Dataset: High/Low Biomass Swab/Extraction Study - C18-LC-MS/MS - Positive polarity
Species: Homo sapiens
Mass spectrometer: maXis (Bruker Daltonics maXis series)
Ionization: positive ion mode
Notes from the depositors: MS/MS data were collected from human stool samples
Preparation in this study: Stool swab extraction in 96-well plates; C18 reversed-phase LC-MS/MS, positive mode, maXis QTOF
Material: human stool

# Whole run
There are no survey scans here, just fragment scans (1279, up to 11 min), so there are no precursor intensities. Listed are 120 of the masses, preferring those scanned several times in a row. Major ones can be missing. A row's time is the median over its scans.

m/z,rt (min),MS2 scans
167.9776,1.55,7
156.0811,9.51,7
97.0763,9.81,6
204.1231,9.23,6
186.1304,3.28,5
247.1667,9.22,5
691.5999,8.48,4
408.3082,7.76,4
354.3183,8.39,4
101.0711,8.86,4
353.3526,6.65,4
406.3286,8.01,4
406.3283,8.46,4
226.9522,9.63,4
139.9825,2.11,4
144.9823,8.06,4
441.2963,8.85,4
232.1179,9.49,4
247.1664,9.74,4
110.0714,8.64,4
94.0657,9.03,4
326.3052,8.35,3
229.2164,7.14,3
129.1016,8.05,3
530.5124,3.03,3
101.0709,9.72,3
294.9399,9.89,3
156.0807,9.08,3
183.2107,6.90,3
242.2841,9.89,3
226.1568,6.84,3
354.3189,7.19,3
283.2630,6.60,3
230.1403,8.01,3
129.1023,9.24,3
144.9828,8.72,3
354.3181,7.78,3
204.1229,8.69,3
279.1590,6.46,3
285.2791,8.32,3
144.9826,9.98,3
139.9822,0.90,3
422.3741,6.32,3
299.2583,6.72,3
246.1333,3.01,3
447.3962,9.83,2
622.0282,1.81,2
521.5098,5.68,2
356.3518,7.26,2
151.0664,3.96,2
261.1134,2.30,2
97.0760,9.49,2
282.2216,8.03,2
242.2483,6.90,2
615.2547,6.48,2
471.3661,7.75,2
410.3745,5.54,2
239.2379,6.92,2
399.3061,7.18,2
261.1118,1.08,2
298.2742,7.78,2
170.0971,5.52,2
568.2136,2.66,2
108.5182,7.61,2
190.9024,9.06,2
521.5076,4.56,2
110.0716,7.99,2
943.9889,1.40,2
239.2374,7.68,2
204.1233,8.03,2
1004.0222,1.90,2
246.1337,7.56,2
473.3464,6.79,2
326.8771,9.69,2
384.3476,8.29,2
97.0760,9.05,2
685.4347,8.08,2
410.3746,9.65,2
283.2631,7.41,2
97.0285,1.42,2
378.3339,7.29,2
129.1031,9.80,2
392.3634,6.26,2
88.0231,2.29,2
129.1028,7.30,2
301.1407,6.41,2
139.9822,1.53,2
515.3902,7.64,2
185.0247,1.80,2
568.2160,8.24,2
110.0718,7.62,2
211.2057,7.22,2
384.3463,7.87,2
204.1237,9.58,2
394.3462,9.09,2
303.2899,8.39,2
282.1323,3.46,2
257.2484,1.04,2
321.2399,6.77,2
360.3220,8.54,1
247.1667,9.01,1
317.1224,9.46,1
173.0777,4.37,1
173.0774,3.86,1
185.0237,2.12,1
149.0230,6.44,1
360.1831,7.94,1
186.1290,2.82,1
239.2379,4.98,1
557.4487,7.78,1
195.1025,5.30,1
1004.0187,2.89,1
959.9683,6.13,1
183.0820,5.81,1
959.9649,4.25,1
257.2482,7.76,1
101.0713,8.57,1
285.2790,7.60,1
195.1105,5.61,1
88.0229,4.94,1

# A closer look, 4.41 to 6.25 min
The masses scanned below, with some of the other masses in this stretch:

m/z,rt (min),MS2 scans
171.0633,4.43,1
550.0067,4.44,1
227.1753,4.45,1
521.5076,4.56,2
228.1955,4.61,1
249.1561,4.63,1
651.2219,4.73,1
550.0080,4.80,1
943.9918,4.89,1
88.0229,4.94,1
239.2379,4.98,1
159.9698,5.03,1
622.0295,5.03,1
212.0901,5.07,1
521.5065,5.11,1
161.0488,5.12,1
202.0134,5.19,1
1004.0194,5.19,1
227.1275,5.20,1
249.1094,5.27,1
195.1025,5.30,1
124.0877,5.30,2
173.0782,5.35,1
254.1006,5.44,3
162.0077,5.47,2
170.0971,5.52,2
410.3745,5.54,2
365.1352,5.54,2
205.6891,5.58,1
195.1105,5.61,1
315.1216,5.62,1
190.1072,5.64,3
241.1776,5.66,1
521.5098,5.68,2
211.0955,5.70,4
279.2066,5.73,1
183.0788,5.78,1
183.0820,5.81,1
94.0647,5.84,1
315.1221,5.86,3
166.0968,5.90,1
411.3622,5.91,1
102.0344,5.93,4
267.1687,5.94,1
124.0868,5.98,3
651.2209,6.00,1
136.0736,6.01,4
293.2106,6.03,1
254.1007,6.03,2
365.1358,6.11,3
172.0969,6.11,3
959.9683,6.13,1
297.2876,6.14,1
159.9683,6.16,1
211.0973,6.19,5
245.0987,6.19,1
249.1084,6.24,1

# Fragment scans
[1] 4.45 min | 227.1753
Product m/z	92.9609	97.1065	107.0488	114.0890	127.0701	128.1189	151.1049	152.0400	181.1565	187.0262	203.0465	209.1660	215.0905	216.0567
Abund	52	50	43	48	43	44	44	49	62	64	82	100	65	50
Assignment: Tentative composition C12H23N2O2+. Some main peaks are unassigned, so the spectrum may be mixed.

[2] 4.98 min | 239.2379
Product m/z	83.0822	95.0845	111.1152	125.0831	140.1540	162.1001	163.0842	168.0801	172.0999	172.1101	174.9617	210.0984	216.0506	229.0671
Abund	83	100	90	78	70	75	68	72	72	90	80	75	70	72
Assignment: Tentative composition C16H31O+. Some main peaks are unassigned, so the spectrum may be mixed.

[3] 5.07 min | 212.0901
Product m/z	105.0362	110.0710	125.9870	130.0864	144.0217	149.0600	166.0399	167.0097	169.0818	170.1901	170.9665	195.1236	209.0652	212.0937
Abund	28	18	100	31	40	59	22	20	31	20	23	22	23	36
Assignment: Tentative composition C8H15NNaO4+. This ion alone may not settle the call. Some main peaks are unassigned, so the spectrum may be mixed.

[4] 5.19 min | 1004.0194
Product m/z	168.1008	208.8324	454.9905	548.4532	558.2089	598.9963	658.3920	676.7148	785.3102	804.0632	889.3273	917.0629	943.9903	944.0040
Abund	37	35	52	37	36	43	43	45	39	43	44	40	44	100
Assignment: Neutral losses: C2H4O2 to 944.0040.

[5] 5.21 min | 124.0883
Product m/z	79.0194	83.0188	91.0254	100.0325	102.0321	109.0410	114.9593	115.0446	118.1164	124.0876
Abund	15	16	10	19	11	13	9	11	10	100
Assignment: Tentative composition C6H10N3+. A better scan would help confirm this.

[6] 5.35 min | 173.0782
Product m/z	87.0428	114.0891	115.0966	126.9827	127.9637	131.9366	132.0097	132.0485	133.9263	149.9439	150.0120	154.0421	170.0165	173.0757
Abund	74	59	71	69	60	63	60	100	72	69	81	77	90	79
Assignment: The ion at 87.0428 would be the monomer if this is a proton-bound dimer. By mass alone: 87.0428 C4H7O2+.

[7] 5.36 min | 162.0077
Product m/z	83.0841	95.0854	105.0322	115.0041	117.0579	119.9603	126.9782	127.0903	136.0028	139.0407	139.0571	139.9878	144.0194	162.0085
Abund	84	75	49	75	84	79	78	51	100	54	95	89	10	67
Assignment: Neutral losses: C3H6 to 119.9603.

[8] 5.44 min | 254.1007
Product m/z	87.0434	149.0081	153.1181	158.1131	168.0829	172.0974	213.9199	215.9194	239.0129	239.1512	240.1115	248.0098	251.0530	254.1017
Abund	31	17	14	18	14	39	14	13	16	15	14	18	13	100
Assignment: Tentative composition C10H17NNaO5+. A better scan would help confirm this.

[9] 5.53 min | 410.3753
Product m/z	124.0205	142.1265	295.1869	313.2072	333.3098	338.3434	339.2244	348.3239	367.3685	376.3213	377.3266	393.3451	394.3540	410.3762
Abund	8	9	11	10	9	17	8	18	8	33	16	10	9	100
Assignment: Neutral losses: HNCO to 367.3685. Tentative formulas, best first: C24H48N3O2+ 0.70. Top candidate: [M+H]+ of C24H47N3O2. Assuming C24H48N3O2+: assigned ions: 393.3451 C24H45N2O2+, 367.3685 C23H47N2O+, 348.3239 C23H42NO+, 338.3434 C22H44NO+.

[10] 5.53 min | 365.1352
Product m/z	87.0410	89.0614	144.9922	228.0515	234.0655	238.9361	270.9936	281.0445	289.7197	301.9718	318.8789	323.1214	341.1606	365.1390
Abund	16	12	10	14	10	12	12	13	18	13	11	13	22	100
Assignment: Tentative composition C20H22NaO5+. This ion alone may not settle the call.

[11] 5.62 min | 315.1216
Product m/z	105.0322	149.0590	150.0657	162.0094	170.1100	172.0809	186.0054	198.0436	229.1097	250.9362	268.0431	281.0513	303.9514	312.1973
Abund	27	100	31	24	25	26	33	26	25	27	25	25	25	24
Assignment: Tentative composition C18H19O5+. A better scan would help confirm this. Some main peaks are unassigned, so the spectrum may be mixed.

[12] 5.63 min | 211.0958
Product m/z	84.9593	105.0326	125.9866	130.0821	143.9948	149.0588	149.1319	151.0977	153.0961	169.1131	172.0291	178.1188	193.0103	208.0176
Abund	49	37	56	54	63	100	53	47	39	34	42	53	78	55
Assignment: Tentative composition C11H15O4+. A better scan would help confirm this. Some main peaks are unassigned, so the spectrum may be mixed.

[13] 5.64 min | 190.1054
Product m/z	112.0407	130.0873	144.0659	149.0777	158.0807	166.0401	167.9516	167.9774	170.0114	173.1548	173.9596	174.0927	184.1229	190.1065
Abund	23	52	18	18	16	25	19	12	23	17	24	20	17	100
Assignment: By mass alone: 144.0659 C6H10NO3+.

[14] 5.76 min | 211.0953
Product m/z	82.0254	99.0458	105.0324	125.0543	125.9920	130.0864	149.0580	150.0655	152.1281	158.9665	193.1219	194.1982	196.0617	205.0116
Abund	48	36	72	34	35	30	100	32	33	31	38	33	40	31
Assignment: Tentative composition C11H15O4+. A better scan would help confirm this. Some main peaks are unassigned, so the spectrum may be mixed.

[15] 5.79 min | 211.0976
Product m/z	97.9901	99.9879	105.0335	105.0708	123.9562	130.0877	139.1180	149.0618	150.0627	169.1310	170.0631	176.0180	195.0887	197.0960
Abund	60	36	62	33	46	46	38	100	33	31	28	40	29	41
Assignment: Composition C11H15O4+; not identified further. A better scan would help confirm this. Some main peaks are unassigned, so the spectrum may be mixed.

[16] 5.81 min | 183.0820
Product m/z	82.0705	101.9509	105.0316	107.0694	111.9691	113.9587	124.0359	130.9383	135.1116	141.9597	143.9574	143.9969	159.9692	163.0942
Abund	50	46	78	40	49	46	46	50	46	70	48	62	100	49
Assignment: Not annotated.

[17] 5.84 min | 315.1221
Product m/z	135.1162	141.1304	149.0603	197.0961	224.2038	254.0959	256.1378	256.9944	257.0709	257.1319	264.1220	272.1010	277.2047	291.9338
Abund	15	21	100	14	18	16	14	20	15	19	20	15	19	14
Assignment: Tentative composition C18H19O5+. A better scan would help confirm this. Some main peaks are unassigned, so the spectrum may be mixed.

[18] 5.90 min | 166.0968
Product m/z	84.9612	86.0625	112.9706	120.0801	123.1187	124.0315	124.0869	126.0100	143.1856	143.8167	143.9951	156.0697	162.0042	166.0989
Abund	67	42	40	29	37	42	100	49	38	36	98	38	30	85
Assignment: Neutral losses: C2H2O to 124.0869.

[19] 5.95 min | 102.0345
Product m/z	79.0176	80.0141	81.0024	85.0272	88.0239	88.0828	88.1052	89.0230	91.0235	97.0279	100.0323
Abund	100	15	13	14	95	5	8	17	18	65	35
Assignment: No annotation.

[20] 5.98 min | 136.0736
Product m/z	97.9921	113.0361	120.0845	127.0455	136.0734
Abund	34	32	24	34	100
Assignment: Tentative composition C6H11NNaO+. This ion alone may not settle the call.

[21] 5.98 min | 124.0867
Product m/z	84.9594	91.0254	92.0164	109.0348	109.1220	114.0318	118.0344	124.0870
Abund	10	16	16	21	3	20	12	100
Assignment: Tentative composition C6H10N3+. A better scan would help confirm this.

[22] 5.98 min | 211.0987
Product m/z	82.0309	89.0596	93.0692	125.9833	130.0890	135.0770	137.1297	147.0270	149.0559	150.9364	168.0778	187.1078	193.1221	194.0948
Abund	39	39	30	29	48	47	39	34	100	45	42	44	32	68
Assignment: Tentative composition C11H15O4+. A better scan would help confirm this. Some main peaks are unassigned, so the spectrum may be mixed.

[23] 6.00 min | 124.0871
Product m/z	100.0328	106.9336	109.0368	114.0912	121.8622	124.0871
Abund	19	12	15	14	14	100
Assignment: Tentative composition C6H10N3+. A better scan would help confirm this.

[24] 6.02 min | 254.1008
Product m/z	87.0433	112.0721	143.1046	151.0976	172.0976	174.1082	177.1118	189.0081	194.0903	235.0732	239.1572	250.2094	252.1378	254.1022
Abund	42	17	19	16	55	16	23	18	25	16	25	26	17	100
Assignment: [M+Na]+ of C10H17NO5; best candidate, uncertain: 2-[acetyl(2-acetyloxyethyl)amino]ethyl acetate, CC(=O)OCCN(CCOC(C)=O)C(C)=O.

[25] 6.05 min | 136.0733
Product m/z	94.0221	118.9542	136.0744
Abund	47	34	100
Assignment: Tentative composition C6H11NNaO+. This ion alone may not settle the call.

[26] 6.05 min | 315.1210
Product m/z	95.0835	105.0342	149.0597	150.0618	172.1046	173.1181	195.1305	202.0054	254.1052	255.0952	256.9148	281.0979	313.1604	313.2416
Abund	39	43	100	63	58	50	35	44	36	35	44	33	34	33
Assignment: Tentative composition C18H19O5+. A better scan would help confirm this. Some main peaks are unassigned, so the spectrum may be mixed.

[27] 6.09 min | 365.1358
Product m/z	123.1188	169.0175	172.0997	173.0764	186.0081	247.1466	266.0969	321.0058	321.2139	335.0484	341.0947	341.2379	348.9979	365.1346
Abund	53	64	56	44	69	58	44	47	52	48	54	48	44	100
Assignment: Composition C20H22NaO5+; not identified further. This ion alone may not settle the call. Some main peaks are unassigned, so the spectrum may be mixed.

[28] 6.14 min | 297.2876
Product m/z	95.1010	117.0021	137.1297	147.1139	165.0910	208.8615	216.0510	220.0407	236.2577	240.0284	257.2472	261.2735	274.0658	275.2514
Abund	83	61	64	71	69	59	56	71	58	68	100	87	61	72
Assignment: Unknown.

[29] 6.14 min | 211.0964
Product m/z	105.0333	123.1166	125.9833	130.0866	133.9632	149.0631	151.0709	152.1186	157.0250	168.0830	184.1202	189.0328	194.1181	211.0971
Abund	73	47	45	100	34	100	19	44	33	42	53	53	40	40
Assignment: Tentative composition C11H15O4+. A better scan would help confirm this. Some main peaks are unassigned, so the spectrum may be mixed.

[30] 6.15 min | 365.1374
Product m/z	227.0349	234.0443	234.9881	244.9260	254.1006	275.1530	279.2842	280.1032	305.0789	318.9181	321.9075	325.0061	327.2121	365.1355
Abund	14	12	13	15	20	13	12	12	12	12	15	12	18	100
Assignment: Tentative composition C20H22NaO5+. This ion alone may not settle the call. Some main peaks are unassigned, so the spectrum may be mixed.

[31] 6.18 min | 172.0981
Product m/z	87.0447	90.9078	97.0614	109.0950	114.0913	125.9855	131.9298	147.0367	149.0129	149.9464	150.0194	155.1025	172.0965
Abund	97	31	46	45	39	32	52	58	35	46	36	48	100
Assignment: Tentative composition C8H14NO3+. A better scan would help confirm this. Some main peaks are unassigned, so the spectrum may be mixed.

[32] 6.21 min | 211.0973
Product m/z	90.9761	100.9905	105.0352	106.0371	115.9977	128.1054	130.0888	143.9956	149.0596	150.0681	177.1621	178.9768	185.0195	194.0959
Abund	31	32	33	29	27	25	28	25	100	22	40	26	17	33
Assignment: Tentative composition C11H15O4+. Some main peaks are unassigned, so the spectrum may be mixed.

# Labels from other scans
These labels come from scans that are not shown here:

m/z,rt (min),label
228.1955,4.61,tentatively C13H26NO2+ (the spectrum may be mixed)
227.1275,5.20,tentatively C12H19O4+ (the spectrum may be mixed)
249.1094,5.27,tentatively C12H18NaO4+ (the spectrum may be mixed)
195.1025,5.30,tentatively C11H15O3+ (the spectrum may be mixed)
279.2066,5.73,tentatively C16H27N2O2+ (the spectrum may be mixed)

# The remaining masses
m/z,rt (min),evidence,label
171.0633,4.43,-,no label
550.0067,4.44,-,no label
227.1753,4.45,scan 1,tentatively C12H23N2O2+ (the spectrum may be mixed)
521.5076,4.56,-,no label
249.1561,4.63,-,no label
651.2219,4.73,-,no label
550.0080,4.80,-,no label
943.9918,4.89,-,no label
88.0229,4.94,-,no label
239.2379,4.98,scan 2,tentatively C16H31O+ (the spectrum may be mixed)
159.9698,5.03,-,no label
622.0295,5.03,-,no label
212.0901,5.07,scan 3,tentatively C8H15NNaO4+ (the spectrum may be mixed)
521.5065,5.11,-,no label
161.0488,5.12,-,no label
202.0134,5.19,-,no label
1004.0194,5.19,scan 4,no label
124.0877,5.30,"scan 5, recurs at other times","tentatively C6H10N3+ (perhaps background, or a peak's tail)"
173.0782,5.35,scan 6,no label
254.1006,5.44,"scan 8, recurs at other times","tentatively C10H17NNaO5+ (perhaps background, or a peak's tail)"
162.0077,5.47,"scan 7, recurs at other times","no label (perhaps background, or a peak's tail)"
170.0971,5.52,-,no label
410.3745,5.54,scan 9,no label
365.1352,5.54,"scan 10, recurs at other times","tentatively C20H22NaO5+ (perhaps background, or a peak's tail)"
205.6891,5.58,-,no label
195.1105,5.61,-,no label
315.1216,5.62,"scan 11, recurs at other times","tentatively C18H19O5+ (the spectrum may be mixed) (perhaps background, or a peak's tail)"
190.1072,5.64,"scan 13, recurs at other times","no label (perhaps background, or a peak's tail)"
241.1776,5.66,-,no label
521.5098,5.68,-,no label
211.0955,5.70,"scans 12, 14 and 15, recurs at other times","tentatively C11H15O4+ (the spectrum may be mixed) (perhaps background, or a peak's tail)"
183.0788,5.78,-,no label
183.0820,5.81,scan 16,no label
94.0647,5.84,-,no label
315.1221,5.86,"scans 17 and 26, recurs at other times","tentatively C18H19O5+ (the spectrum may be mixed) (perhaps background, or a peak's tail)"
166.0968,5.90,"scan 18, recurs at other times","no label (perhaps background, or a peak's tail)"
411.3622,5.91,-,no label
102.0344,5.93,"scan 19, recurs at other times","no label (perhaps background, or a peak's tail)"
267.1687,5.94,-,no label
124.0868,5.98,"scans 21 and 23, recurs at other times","tentatively C6H10N3+ (perhaps background, or a peak's tail)"
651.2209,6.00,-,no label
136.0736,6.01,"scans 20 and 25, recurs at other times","tentatively C6H11NNaO+ (perhaps background, or a peak's tail)"
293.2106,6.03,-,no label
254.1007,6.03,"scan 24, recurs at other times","tentatively 2-[acetyl(2-acetyloxyethyl)amino]ethyl acetate, C10H17NO5 [M+Na]+, usually a lab contaminant (perhaps background, or a peak's tail)"
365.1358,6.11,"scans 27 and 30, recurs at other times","probably C20H22NaO5+ (the spectrum may be mixed) (perhaps background, or a peak's tail)"
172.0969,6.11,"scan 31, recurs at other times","tentatively C8H14NO3+ (the spectrum may be mixed) (perhaps background, or a peak's tail)"
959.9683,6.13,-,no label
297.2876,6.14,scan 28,no label
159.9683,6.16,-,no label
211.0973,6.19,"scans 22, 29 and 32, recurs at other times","tentatively C11H15O4+ (the spectrum may be mixed) (perhaps background, or a peak's tail)"
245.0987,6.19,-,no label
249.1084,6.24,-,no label